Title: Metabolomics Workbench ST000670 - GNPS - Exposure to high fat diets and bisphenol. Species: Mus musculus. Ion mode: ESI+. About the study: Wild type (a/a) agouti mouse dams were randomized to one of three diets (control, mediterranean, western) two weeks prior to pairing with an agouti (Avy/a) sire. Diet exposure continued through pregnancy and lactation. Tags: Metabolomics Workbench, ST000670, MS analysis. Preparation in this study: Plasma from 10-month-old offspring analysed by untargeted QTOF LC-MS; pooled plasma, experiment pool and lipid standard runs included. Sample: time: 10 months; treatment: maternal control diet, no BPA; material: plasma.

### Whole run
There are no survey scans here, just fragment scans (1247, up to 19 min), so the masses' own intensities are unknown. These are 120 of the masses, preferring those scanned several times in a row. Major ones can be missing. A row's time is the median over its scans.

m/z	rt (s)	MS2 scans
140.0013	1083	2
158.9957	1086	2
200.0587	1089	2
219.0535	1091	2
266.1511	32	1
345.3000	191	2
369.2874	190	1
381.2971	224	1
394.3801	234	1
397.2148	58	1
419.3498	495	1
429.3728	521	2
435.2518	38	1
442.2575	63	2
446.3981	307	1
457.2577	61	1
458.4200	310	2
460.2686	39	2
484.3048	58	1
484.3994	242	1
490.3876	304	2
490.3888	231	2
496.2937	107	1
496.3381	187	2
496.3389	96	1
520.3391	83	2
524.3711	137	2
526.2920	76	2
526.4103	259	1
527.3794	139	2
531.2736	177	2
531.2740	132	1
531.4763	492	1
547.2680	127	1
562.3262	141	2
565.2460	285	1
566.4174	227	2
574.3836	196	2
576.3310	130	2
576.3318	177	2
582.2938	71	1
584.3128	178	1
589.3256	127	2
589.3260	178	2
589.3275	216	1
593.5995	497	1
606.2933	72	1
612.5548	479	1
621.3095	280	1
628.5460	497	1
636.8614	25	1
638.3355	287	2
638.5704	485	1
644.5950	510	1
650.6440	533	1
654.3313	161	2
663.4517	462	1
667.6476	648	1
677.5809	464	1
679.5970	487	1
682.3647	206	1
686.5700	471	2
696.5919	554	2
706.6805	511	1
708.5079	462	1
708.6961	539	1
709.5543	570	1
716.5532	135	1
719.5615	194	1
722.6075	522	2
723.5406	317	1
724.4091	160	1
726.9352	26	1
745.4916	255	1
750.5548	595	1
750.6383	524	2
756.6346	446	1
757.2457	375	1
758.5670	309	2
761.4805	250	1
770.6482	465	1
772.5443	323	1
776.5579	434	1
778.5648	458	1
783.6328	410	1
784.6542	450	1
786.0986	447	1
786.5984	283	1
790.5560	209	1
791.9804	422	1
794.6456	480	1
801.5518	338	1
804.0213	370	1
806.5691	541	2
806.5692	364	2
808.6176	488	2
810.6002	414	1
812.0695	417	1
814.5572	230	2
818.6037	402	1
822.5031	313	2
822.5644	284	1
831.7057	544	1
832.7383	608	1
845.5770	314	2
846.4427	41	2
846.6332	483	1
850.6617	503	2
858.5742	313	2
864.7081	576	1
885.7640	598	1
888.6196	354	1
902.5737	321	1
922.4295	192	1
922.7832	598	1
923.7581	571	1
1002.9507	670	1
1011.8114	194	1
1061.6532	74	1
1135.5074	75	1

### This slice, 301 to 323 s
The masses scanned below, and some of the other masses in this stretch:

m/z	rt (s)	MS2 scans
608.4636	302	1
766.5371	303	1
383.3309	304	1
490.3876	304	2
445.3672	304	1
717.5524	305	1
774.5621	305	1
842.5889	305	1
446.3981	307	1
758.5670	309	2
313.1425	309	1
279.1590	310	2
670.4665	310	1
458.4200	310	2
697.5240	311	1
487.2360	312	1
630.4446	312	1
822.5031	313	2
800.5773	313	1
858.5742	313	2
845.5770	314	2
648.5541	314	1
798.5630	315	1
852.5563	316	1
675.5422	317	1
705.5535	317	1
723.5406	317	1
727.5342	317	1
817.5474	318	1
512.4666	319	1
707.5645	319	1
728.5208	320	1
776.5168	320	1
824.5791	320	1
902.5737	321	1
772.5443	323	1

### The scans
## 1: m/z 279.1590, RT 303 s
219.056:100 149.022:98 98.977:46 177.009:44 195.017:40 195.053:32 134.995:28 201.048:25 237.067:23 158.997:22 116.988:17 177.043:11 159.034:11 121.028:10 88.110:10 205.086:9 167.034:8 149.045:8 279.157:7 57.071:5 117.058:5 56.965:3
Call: Ion formula C16H23O4+; adduct and structure open. May be an in-source fragment. Some main peaks are unassigned, so the spectrum may be mixed.

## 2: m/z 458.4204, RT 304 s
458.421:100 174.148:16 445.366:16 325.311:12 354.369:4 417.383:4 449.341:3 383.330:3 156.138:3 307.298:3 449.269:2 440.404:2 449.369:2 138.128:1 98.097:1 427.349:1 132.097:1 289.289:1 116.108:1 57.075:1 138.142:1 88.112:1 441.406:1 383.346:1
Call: C27H56NO4+; most likely C27H55NO4 as [M+H]+. No structure assigned. Likely class: Fatty Acyls. A better scan would help confirm this.
Peak assignments: m/z 458.421 C27H56NO4+ precursor | m/z 325.311 C21H41O2+ | m/z 174.148 C9H20NO2+ | m/z 156.138 C9H18NO+ | m/z 138.128 C9H16N+ | m/z 116.108 C6H14NO+ | m/z 98.097 C6H12N+ | m/z 88.112 C5H14N+

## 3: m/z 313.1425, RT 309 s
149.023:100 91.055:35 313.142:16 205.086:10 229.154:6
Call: Likely Benzyl butyl phthalate, CCCCOC(=O)c1ccccc1C(=O)OCc1ccccc1 or a close isomer (C19H20O4, [M+H]+). Likely class: Benzene and substituted derivatives.
Ranked candidates for C19H20O4 [M+H]+: Benzyl butyl phthalate, CCCCOC(=O)c1ccccc1C(=O)OCc1ccccc1, p=0.45 | other, p=0.55
Peak assignments: m/z 313.142 C19H21O4+ precursor | m/z 205.086 C12H13O3+ | m/z 149.023 C8H5O3+ | m/z 91.055 C7H7+

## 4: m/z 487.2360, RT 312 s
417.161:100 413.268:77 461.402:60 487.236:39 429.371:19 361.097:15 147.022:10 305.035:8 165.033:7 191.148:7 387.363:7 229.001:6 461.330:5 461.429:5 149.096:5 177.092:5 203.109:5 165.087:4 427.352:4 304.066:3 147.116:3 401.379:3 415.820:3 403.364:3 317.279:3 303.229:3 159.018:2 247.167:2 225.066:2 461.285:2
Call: Best ion formula, uncertain: C24H41O6P2+.

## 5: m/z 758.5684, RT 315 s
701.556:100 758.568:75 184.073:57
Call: Fragments are those of a phosphatidylcholine. Mass fits PC 34:2, C42H80NO8P, as [M+H]+.
Peak assignments: m/z 758.568 C42H81NO8P+ precursor | m/z 184.073 C5H15NO4P+

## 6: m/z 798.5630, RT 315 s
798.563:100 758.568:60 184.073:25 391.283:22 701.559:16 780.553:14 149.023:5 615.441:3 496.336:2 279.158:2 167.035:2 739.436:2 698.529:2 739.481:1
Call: C44H81NO9P+; most likely C44H80NO9P as [M+H]+. No structure assigned. Likely class: Glycerophospholipids.
Peak assignments: m/z 798.563 C44H81NO9P+ precursor | m/z 780.553 C44H79NO8P+ (loss of H2O) | m/z 615.441 C34H64O7P+ | m/z 391.283 C24H39O4+ | m/z 184.073 C5H15NO4P+ | m/z 149.023 C8H5O3+

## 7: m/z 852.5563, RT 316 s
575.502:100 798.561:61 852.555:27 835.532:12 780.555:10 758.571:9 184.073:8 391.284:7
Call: PI 34:2, C43H79O13P, [M+NH4]+; phosphatidylinositol by its class-specific fragments.
Peak assignments: m/z 852.555 C43H83NO13P+ precursor | m/z 835.532 C43H80O13P+ (loss of NH3) | m/z 575.502 C37H67O4+ | m/z 391.284 C24H39O4+

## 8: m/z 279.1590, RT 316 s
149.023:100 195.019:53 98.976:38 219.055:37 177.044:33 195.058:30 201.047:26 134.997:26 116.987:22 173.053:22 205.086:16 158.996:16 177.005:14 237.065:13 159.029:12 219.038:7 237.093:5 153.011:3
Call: C16H23O4+; most likely C16H22O4 as [M+H]+. No structure assigned. Some main peaks are unassigned, so the spectrum may be mixed.

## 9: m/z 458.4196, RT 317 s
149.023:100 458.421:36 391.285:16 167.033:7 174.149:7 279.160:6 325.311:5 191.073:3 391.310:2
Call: Ion formula C27H56NO4+; adduct and structure open. A better scan would help confirm this.

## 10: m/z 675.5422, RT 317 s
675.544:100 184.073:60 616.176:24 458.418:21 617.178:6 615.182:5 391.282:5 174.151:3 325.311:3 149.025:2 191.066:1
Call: Level 3: SM 32:1;O2 | C37H75N2O6P | [M+H]+. Only the total of carbons and double bonds is known.
Peak assignments: m/z 675.544 C37H76N2O6P+ precursor | m/z 325.311 C21H41O2+ | m/z 184.073 C5H15NO4P+

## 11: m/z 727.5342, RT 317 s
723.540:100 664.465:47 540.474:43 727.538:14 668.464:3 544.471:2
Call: Best ion formula, uncertain: C38H77N2NaO7P+. Another ion of the same compound would help confirm this.

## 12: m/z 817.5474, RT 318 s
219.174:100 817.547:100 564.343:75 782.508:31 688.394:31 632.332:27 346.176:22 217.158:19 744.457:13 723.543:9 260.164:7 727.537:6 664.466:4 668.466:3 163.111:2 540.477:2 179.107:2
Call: C48H73N4O7+; most likely C48H69N3O7 as [M+NH4]+. No structure assigned. Likely class: Benzene and substituted derivatives.
Ranked candidates for C48H69N3O7 [M+NH4]+: CC(C)(C)c1cc(Cn2c(=O)n(Cc3cc(C(C)(C)C)c(O)c(C(C)(C)C)c3)c(=O)n(C(O)c3cc(C(C)(C)C)c(O)c(C(C)(C)C)c3)c2=O)cc(C(C)(C)C)c1O (in silico), p=0.12 | CC(C)(C)c1cc(Cn2c(=O)n(Cc3cc(C(C)(C)C)c(O)c(C(C)(C)C)c3)c(=O)n(Cc3cc(C(C)(C)C)c(O)c(C(C)(C)CO)c3)c2=O)cc(C(C)(C)C)c1O (in silico), p=0.04 | other, p=0.84
Peak assignments: m/z 817.547 C48H73N4O7+ precursor | m/z 782.508 C48H68N3O6+ (loss of H2O + NH3) | m/z 744.457 C44H62N3O7+ (loss of C4H11N) | m/z 688.394 C40H54N3O7+ | m/z 664.466 C40H62N3O5+ | m/z 632.332 C36H46N3O7+ | m/z 564.343 C33H46N3O5+ | m/z 346.176 C18H24N3O4+ | m/z 260.164 C16H22NO2+ | m/z 219.174 C15H23O+ | m/z 217.158 C15H21O+

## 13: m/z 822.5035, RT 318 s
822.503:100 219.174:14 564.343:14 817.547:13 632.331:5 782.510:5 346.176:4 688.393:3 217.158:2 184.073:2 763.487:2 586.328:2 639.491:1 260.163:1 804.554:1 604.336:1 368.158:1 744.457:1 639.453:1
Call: Best ion formula, uncertain: C48H69N3NaO7+.
Ranked candidates for C48H69N3O7 [M+Na]+: CC(C)(C)c1cc(Cn2c(=O)n(Cc3cc(C(C)(C)C)c(O)c(C(C)(C)C)c3)c(=O)n(C(O)c3cc(C(C)(C)C)c(O)c(C(C)(C)C)c3)c2=O)cc(C(C)(C)C)c1O (in silico), p=0.05 | CC(C)(C)c1cc(Cn2c(=O)n(Cc3cc(C(C)(C)C)c(O)c(C(C)(C)C)c3)c(=O)n(Cc3cc(C(C)(C)C)c(O)c(C(C)(C)CO)c3)c2=O)cc(C(C)(C)C)c1O (in silico), p=0.05 | CC(C)(C)c1cc(Cn2c(=O)n(Cc3cc(C(C)(C)C)c(O)c(C(C)(C)C)c3)c(=O)n(Cc3cc(C(C)(C)C)c(O)c(C(C)(C)C)c3O)c2=O)cc(C(C)(C)C)c1O (in silico), p=0.03 | other, p=0.87
Peak assignments: m/z 822.503 C48H69N3NaO7+ precursor | m/z 744.457 C42H63N3NaO7+ (loss of C6H6) | m/z 219.174 C15H23O+

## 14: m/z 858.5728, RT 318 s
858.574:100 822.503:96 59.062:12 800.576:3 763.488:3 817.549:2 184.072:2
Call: Best ion formula, uncertain: C50H76N5O7+. Another ion of the same compound would help confirm this. Some main peaks are unassigned, so the spectrum may be mixed.

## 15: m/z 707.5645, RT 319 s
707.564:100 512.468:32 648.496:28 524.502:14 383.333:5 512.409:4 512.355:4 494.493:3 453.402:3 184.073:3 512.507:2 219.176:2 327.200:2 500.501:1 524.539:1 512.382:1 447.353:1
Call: Mass differences fit C3H9N to 648.496. Tentative formulas, best first: C38H80N2O7P+, score 0.13. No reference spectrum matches.

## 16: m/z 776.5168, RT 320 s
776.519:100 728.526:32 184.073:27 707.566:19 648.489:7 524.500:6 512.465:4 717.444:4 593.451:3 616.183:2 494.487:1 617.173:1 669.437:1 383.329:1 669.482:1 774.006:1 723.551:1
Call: Best ion formula, uncertain: C44H75NO8P+. A better scan would help confirm this.

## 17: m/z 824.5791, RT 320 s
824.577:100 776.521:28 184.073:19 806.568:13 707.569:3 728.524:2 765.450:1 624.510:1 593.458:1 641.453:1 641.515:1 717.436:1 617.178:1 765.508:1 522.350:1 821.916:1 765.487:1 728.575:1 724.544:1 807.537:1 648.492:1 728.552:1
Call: Likely the lipid PC 38:5;O (C46H82NO9P, [M+H]+).
Peak assignments: m/z 824.577 C46H83NO9P+ precursor | m/z 806.568 C46H81NO8P+ (loss of H2O) | m/z 776.521 C44H75NO8P+ | m/z 728.524 C40H75NO8P+ (loss of C6H8O) | m/z 641.453 C36H66O7P+ | m/z 184.073 C5H15NO4P+

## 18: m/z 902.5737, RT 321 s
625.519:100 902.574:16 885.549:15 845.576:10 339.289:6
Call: Fragments are those of a phosphatidylinositol. Mass fits PI 38:5, C47H81O13P, as [M+NH4]+.
Peak assignments: m/z 902.574 C47H85NO13P+ precursor | m/z 885.549 C47H82O13P+ (loss of NH3) | m/z 845.576 C45H84NO11P+• | m/z 339.289 C21H39O3+

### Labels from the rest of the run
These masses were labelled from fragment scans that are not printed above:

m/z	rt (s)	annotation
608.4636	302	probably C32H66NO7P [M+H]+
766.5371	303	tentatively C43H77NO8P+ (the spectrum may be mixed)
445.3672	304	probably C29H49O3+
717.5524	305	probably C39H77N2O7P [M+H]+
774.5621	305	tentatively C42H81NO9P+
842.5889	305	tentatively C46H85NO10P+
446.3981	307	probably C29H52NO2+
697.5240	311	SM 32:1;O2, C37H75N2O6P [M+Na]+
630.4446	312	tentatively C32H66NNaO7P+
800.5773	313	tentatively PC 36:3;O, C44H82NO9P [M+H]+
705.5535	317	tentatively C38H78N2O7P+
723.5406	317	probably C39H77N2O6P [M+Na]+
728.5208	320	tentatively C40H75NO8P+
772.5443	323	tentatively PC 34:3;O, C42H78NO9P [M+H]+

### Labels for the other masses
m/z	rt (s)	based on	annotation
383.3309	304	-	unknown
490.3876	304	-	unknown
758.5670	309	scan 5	PC 34:2, C42H80NO8P [M+H]+
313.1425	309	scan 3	likely Benzyl butyl phthalate or an isomer, C19H20O4 [M+H]+, usually a lab contaminant
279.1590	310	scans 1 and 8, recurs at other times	probably C16H22O4 [M+H]+ (the spectrum may be mixed) (perhaps background, or a peak's tail)
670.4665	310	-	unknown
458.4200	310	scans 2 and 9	probably C27H55NO4 [M+H]+
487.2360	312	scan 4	tentatively C24H41O6P2+
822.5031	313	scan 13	tentatively C48H69N3NaO7+
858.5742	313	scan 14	tentatively C50H76N5O7+ (the spectrum may be mixed)
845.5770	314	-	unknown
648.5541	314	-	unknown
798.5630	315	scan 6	probably C44H80NO9P [M+H]+
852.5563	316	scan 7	PI 34:2, C43H79O13P [M+NH4]+
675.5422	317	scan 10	SM 32:1;O2, C37H75N2O6P [M+H]+
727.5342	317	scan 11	tentatively C38H77N2NaO7P+
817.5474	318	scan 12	probably C48H69N3O7 [M+NH4]+
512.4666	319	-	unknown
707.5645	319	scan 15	unknown
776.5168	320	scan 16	tentatively C44H75NO8P+
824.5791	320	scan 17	likely PC 38:5;O, C46H82NO9P [M+H]+
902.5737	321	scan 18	PI 38:5, C47H81O13P [M+NH4]+